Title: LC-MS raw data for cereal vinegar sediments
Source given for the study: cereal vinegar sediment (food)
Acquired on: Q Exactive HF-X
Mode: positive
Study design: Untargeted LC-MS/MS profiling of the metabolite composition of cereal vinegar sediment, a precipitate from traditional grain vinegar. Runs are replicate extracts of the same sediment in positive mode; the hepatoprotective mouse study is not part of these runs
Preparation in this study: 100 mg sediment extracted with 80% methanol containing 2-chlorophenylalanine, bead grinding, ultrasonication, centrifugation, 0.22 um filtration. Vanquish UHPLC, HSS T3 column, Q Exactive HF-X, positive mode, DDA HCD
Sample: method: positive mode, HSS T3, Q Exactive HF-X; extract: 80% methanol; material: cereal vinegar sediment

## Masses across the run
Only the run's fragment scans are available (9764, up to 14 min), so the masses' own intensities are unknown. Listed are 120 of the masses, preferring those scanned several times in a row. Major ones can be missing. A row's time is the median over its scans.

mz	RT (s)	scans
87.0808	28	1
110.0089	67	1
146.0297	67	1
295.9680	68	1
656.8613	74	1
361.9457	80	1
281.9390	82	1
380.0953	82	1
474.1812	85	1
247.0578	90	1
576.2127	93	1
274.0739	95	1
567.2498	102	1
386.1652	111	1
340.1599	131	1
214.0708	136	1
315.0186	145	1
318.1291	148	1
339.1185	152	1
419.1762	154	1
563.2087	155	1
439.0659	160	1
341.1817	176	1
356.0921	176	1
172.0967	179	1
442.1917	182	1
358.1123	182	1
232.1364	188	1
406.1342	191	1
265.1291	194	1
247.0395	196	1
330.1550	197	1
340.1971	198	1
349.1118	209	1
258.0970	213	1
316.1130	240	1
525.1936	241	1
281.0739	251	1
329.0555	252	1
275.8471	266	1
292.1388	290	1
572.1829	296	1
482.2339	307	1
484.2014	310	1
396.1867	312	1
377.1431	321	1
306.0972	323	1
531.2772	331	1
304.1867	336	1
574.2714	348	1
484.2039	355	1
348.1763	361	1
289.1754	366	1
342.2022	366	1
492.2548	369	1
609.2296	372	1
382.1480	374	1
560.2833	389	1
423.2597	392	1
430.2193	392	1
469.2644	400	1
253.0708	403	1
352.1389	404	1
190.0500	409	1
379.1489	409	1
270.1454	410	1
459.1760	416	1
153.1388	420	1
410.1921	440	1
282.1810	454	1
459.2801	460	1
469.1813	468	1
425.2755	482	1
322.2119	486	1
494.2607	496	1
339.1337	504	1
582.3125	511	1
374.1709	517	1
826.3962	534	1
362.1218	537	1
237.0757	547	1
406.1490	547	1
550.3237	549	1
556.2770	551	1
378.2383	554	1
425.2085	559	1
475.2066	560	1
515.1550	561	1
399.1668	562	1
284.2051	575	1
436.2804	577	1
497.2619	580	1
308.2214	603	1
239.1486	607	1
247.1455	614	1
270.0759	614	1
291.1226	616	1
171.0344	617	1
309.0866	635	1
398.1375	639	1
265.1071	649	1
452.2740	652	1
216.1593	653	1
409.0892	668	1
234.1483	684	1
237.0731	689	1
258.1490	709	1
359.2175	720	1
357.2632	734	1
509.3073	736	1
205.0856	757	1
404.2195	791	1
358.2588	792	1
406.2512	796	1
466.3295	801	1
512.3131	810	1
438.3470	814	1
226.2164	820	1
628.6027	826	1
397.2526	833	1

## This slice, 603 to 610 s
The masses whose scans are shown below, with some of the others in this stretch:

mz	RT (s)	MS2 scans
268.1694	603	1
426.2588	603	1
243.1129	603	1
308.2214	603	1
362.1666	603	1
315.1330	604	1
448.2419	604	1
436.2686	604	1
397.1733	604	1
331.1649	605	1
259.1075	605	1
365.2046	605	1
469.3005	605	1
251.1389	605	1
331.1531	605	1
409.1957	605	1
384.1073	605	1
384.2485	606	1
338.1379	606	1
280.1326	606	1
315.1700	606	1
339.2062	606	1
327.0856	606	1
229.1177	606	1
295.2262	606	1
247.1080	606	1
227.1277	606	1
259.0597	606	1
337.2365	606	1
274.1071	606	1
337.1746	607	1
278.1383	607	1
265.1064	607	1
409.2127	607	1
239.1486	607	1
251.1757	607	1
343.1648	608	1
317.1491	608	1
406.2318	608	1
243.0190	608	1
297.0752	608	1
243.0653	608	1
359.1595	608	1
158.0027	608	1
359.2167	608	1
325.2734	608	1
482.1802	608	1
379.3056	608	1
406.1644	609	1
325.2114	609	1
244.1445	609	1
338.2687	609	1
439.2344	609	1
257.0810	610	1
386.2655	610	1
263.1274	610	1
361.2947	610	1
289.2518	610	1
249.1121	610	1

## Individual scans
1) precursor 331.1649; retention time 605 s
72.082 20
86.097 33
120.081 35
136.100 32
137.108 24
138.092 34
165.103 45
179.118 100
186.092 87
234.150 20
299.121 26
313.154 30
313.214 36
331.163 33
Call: Assigned ions: 186.092 C12H12NO+, 179.118 C10H15N2O+, 165.103 C9H13N2O+, 138.092 C8H12NO+, 120.081 C8H10N+, 86.097 C5H12N+. Ion C18H23N2O4+, likely [M+H]+ of C18H22N2O4; structure open.

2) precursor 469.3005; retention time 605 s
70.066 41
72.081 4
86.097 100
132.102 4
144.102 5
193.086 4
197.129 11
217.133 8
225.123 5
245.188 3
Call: Low-mass fragments fit 86.097 C5H12N+, 70.066 C4H8N+. Often a marker: 86.097 (leucine or isoleucine immonium), 70.066 (proline immonium); isomers are possible. Formula: undetermined. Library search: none.

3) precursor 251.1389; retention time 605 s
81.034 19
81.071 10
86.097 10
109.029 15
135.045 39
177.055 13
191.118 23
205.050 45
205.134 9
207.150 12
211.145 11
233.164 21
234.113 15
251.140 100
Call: Neutral losses: NH3 to 234.113, CO2 to 207.150, CH2O2 to 205.134, C2H4O2 to 191.118. Tentative composition C13H19N2O3+.

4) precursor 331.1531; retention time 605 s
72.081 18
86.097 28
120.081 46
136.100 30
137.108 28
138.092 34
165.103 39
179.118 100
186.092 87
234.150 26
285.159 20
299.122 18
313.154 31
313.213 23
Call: Low-mass fragments fit 165.103 C9H13N2O+, 138.092 C8H12NO+, 137.108 C8H13N2+, 120.081 C8H10N+, 86.097 C5H12N+. Often a marker: 120.081 (phenylalanine immonium), 86.097 (leucine or isoleucine immonium); isomers are possible. Formula: undetermined. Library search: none.

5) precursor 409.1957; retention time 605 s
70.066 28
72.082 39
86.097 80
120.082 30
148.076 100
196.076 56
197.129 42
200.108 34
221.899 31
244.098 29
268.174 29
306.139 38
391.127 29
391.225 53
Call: Low-mass fragments fit 120.082 C8H10N+, 86.097 C5H12N+, 72.082 C4H10N+, 70.066 C4H8N+. Often a marker: 120.082 (phenylalanine immonium), 86.097 (leucine or isoleucine immonium), 70.066 (proline immonium); isomers are possible. Formula: undetermined. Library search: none.

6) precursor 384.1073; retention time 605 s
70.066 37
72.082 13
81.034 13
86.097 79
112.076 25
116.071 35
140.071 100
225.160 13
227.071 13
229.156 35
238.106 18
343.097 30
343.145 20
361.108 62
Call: Low-mass fragments fit 140.071 C7H10NO2+, 116.071 C5H10NO2+, 112.076 C6H10NO+, 86.097 C5H12N+, 70.066 C4H8N+. Often a marker: 86.097 (leucine or isoleucine immonium), 70.066 (proline immonium); isomers are possible. Formula: undetermined. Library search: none.

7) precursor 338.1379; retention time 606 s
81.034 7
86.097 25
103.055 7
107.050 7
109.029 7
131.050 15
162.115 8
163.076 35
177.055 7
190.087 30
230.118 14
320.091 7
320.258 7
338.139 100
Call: Low-mass fragments fit 109.029 C6H5O2+, 107.050 C7H7O+, 103.055 C8H7+, 86.097 C5H12N+, 81.034 C5H5O+. Often a marker: 86.097 (leucine or isoleucine immonium); isomers are possible. Candidate ion formulas, none certain: C20H20NO4+ 0.45; C12H24N3O6S+ 0.08. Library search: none.

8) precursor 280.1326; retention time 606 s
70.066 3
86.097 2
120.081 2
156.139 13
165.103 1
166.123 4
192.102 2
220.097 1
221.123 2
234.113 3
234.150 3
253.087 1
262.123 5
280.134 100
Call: Neutral losses: H2O to 262.123. Low-mass fragments fit 166.123 C10H16NO+, 156.139 C9H18NO+, 120.081 C8H10N+, 86.097 C5H12N+, 70.066 C4H8N+. Often a marker: 70.066 (proline immonium); isomers are possible. Formula: undetermined. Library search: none.

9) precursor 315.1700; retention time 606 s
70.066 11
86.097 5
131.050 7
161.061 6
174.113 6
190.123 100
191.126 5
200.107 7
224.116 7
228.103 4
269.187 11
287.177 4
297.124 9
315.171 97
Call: Tentative composition C18H23N2O3+.

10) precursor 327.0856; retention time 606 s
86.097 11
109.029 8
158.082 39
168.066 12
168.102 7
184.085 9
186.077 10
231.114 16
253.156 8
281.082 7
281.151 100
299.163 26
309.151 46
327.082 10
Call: Low-mass fragments fit 168.066 C8H10NO3+, 158.082 C7H12NO3+, 109.029 C6H5O2+, 86.097 C5H12N+. Formula: undetermined. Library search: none.

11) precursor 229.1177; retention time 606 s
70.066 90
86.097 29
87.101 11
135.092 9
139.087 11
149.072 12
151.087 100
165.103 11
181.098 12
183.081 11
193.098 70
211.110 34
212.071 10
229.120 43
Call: Ion C10H17N2O4+, likely [M+H]+ of C10H16N2O4; structure open.

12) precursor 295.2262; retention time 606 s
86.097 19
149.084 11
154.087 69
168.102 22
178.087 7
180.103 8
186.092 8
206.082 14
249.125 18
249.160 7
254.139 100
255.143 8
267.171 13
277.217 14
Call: Neutral losses: H2O to 277.217. Low-mass fragments fit 86.097 C5H12N+. Often a marker: 86.097 (leucine or isoleucine immonium); isomers are possible. Formula: undetermined. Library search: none.

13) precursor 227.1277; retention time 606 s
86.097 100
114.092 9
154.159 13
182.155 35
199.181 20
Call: Low-mass fragments fit 86.097 C5H12N+. Often a marker: 86.097 (leucine or isoleucine immonium); isomers are possible. Formula: undetermined. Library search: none.

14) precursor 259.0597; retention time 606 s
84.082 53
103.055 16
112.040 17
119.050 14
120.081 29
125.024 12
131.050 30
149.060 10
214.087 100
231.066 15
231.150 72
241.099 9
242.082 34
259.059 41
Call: Neutral losses: CO to 231.066. Low-mass fragments fit 125.024 C6H5O3+, 112.040 C5H6NO2+, 103.055 C8H7+, 84.082 C5H10N+. Often a marker: 84.082 (lysine or pipecolate immonium); isomers are possible. Formula: undetermined. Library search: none.

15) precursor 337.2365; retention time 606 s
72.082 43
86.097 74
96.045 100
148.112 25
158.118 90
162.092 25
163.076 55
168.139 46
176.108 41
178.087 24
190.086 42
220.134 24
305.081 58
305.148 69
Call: Low-mass fragments fit 158.118 C8H16NO2+, 148.112 C10H14N+, 96.045 C5H6NO+, 86.097 C5H12N+. Often a marker: 86.097 (leucine or isoleucine immonium); isomers are possible. Formula: undetermined. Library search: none.

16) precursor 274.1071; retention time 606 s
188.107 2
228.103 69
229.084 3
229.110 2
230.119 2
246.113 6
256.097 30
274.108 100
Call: Ion C15H16NO4+, likely [M+H]+ of C15H15NO4; structure open.

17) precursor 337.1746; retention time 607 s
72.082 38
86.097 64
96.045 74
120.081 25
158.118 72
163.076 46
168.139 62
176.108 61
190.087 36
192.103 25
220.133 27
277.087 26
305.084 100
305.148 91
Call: Low-mass fragments fit 168.139 C10H18NO+, 158.118 C8H16NO2+, 96.045 C5H6NO+, 86.097 C5H12N+, 72.082 C4H10N+. Often a marker: 86.097 (leucine or isoleucine immonium); isomers are possible. Formula: undetermined. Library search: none.

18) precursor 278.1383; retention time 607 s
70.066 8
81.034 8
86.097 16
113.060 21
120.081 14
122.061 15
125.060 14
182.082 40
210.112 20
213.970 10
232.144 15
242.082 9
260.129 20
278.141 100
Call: Ion C15H20NO4+, likely [M+H]+ of C15H19NO4; structure open.

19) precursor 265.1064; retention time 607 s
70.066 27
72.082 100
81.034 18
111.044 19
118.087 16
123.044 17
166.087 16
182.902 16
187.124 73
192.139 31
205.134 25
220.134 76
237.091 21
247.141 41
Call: Low-mass fragments fit 123.044 C7H7O2+, 111.044 C6H7O2+, 81.034 C5H5O+, 72.082 C4H10N+, 70.066 C4H8N+. Often a marker: 70.066 (proline immonium); isomers are possible. Formula: undetermined. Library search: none.

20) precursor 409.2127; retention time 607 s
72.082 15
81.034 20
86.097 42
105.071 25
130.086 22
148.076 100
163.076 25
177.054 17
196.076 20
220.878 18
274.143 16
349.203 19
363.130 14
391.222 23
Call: Low-mass fragments fit 130.086 C6H12NO2+, 105.071 C8H9+, 86.097 C5H12N+, 81.034 C5H5O+, 72.082 C4H10N+. Often a marker: 86.097 (leucine or isoleucine immonium); isomers are possible. Formula: undetermined. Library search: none.

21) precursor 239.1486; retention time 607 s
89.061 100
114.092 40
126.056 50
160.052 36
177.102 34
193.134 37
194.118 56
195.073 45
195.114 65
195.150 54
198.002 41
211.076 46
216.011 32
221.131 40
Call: Low-mass fragments fit 114.092 C6H12NO+, 89.061 C4H9O2+. Often a marker: 89.061 (polyethylene glycol unit); isomers are possible. Formula: undetermined. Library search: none.

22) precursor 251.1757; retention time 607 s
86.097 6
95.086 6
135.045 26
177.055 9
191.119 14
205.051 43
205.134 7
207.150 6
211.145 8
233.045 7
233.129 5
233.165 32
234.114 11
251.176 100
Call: Neutral losses: H2O to 233.165, C2H6O to 205.134. Low-mass fragments fit 95.086 C7H11+, 86.097 C5H12N+. Formula: undetermined. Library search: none.

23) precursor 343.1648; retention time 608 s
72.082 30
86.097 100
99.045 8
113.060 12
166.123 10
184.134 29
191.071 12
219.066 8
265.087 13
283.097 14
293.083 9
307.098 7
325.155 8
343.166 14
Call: Assigned product ions: 283.097 C17H15O4+, 265.087 C17H13O3+, 184.134 C10H18NO2+, 113.060 C6H9O2+, 86.097 C5H12N+, 72.082 C4H10N+. C19H23N2O4+ fits the precursor's mass; [M+H]+ of C19H22N2O4. Structure not assigned.

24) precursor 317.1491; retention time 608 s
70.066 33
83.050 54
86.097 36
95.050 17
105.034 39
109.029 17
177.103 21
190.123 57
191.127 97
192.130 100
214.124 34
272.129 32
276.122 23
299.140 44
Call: Neutral losses: H2O to 299.140, CH3NO to 272.129. Low-mass fragments fit 109.029 C6H5O2+, 95.050 C6H7O+, 86.097 C5H12N+, 83.050 C5H7O+, 70.066 C4H8N+. Often a marker: 86.097 (leucine or isoleucine immonium), 70.066 (proline immonium); isomers are possible. Formula: undetermined. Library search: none.

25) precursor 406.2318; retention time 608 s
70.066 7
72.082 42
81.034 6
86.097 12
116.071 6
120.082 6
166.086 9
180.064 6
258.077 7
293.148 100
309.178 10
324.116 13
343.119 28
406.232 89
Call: Ion C19H33N3NaO5+, likely [M+Na]+ of C19H33N3O5; structure open. Another ion of the same compound would help confirm this.

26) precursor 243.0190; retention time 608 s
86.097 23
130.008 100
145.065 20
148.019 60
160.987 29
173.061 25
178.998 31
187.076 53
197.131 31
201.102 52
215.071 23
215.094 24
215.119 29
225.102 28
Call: Formula: undetermined. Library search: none.

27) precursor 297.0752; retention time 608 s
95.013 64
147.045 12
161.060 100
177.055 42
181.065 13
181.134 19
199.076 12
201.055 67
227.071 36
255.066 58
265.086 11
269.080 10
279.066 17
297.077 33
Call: Peaks explained: 255.066 C15H11O4+, 201.055 C12H9O3+, 161.060 C10H9O2+, 95.013 C5H3O2+. Composition C17H13O5+; not identified further.

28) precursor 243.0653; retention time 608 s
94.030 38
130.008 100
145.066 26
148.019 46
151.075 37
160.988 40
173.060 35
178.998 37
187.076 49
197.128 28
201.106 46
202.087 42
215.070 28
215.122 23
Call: Low-mass fragments fit 94.030 C5H4NO+. Formula: undetermined. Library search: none.

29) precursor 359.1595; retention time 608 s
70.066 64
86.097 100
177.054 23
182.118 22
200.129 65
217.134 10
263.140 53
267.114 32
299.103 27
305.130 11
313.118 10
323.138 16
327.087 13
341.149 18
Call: Fragments: 267.114 C16H15N2O2+, 263.140 C14H19N2O3+, 200.129 C10H18NO3+, 182.118 C10H16NO2+, 86.097 C5H12N+, 70.066 C4H8N+. Tentative composition C19H23N2O5+.

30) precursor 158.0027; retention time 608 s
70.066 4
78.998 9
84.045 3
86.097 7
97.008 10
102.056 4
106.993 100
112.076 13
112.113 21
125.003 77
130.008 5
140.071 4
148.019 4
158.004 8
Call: Formula: undetermined. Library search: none.

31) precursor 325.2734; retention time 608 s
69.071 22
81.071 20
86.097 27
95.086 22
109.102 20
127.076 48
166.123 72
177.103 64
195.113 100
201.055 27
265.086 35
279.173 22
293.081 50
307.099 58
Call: Low-mass fragments fit 127.076 C7H11O2+, 95.086 C7H11+, 86.097 C5H12N+, 81.071 C6H9+, 69.071 C5H9+. Often a marker: 86.097 (leucine or isoleucine immonium); isomers are possible. Formula: undetermined. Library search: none.

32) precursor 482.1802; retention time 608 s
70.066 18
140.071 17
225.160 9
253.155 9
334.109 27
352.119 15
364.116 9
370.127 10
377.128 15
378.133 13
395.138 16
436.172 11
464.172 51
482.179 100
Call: Neutral losses: H2O to 464.172. Low-mass fragments fit 140.071 C7H10NO2+, 70.066 C4H8N+. Often a marker: 70.066 (proline immonium); isomers are possible. Formula: undetermined. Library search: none.

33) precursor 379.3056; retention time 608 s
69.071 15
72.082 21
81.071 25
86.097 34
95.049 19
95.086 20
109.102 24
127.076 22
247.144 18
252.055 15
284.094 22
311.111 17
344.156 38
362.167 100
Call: Low-mass fragments fit 127.076 C7H11O2+, 109.102 C8H13+, 86.097 C5H12N+, 81.071 C6H9+, 72.082 C4H10N+. Often a marker: 86.097 (leucine or isoleucine immonium); isomers are possible. Formula: undetermined. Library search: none.

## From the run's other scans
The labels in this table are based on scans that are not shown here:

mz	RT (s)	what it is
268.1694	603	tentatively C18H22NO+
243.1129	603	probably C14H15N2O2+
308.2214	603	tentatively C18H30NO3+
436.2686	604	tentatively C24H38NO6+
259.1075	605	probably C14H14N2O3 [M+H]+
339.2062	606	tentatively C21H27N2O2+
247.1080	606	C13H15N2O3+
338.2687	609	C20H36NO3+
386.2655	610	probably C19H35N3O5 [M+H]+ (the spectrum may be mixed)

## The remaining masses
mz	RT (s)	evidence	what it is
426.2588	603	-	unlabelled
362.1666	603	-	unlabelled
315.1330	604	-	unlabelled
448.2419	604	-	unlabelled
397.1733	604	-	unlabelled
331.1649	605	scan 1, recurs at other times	probably C18H22N2O4 [M+H]+ (perhaps background, or a peak's tail)
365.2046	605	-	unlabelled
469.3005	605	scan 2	unlabelled
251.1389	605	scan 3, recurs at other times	tentatively C13H19N2O3+ (perhaps background, or a peak's tail)
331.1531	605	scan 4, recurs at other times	unlabelled (perhaps background, or a peak's tail)
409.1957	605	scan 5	unlabelled
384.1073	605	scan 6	unlabelled
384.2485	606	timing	probably [M+H]+ of the molecule that gives 406.2318 (C19H33N3O5)
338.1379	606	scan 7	unlabelled
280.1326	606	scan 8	unlabelled
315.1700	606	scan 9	tentatively C18H23N2O3+
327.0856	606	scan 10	unlabelled
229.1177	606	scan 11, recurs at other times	probably C10H16N2O4 [M+H]+ (perhaps background, or a peak's tail)
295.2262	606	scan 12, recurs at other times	unlabelled (perhaps background, or a peak's tail)
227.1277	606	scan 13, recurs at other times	unlabelled (perhaps background, or a peak's tail)
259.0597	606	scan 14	unlabelled
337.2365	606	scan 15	unlabelled
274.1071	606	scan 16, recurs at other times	probably C15H15NO4 [M+H]+ (perhaps background, or a peak's tail)
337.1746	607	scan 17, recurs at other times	unlabelled (perhaps background, or a peak's tail)
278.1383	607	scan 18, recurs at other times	probably C15H19NO4 [M+H]+ (perhaps background, or a peak's tail)
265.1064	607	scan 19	unlabelled
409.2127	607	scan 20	unlabelled
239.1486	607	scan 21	unlabelled
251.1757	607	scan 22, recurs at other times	unlabelled (perhaps background, or a peak's tail)
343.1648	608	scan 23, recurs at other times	probably C19H22N2O4 [M+H]+ (perhaps background, or a peak's tail)
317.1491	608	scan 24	unlabelled
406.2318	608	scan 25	probably C19H33N3O5 [M+Na]+
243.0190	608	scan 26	unlabelled
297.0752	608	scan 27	C17H13O5+
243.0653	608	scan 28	unlabelled
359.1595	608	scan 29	tentatively C19H23N2O5+
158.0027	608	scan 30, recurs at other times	unlabelled (perhaps background, or a peak's tail)
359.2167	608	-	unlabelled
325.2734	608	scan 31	unlabelled
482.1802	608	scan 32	unlabelled
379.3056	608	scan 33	unlabelled
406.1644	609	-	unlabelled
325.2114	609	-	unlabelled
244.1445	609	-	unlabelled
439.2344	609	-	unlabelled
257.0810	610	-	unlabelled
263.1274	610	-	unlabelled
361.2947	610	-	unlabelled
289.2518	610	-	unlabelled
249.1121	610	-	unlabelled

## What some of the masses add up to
- At 608 s, 2 masses probably come from one molecule, C19H33N3O5: 406.2318 [M+Na]+ and 384.2485 [M+H]+.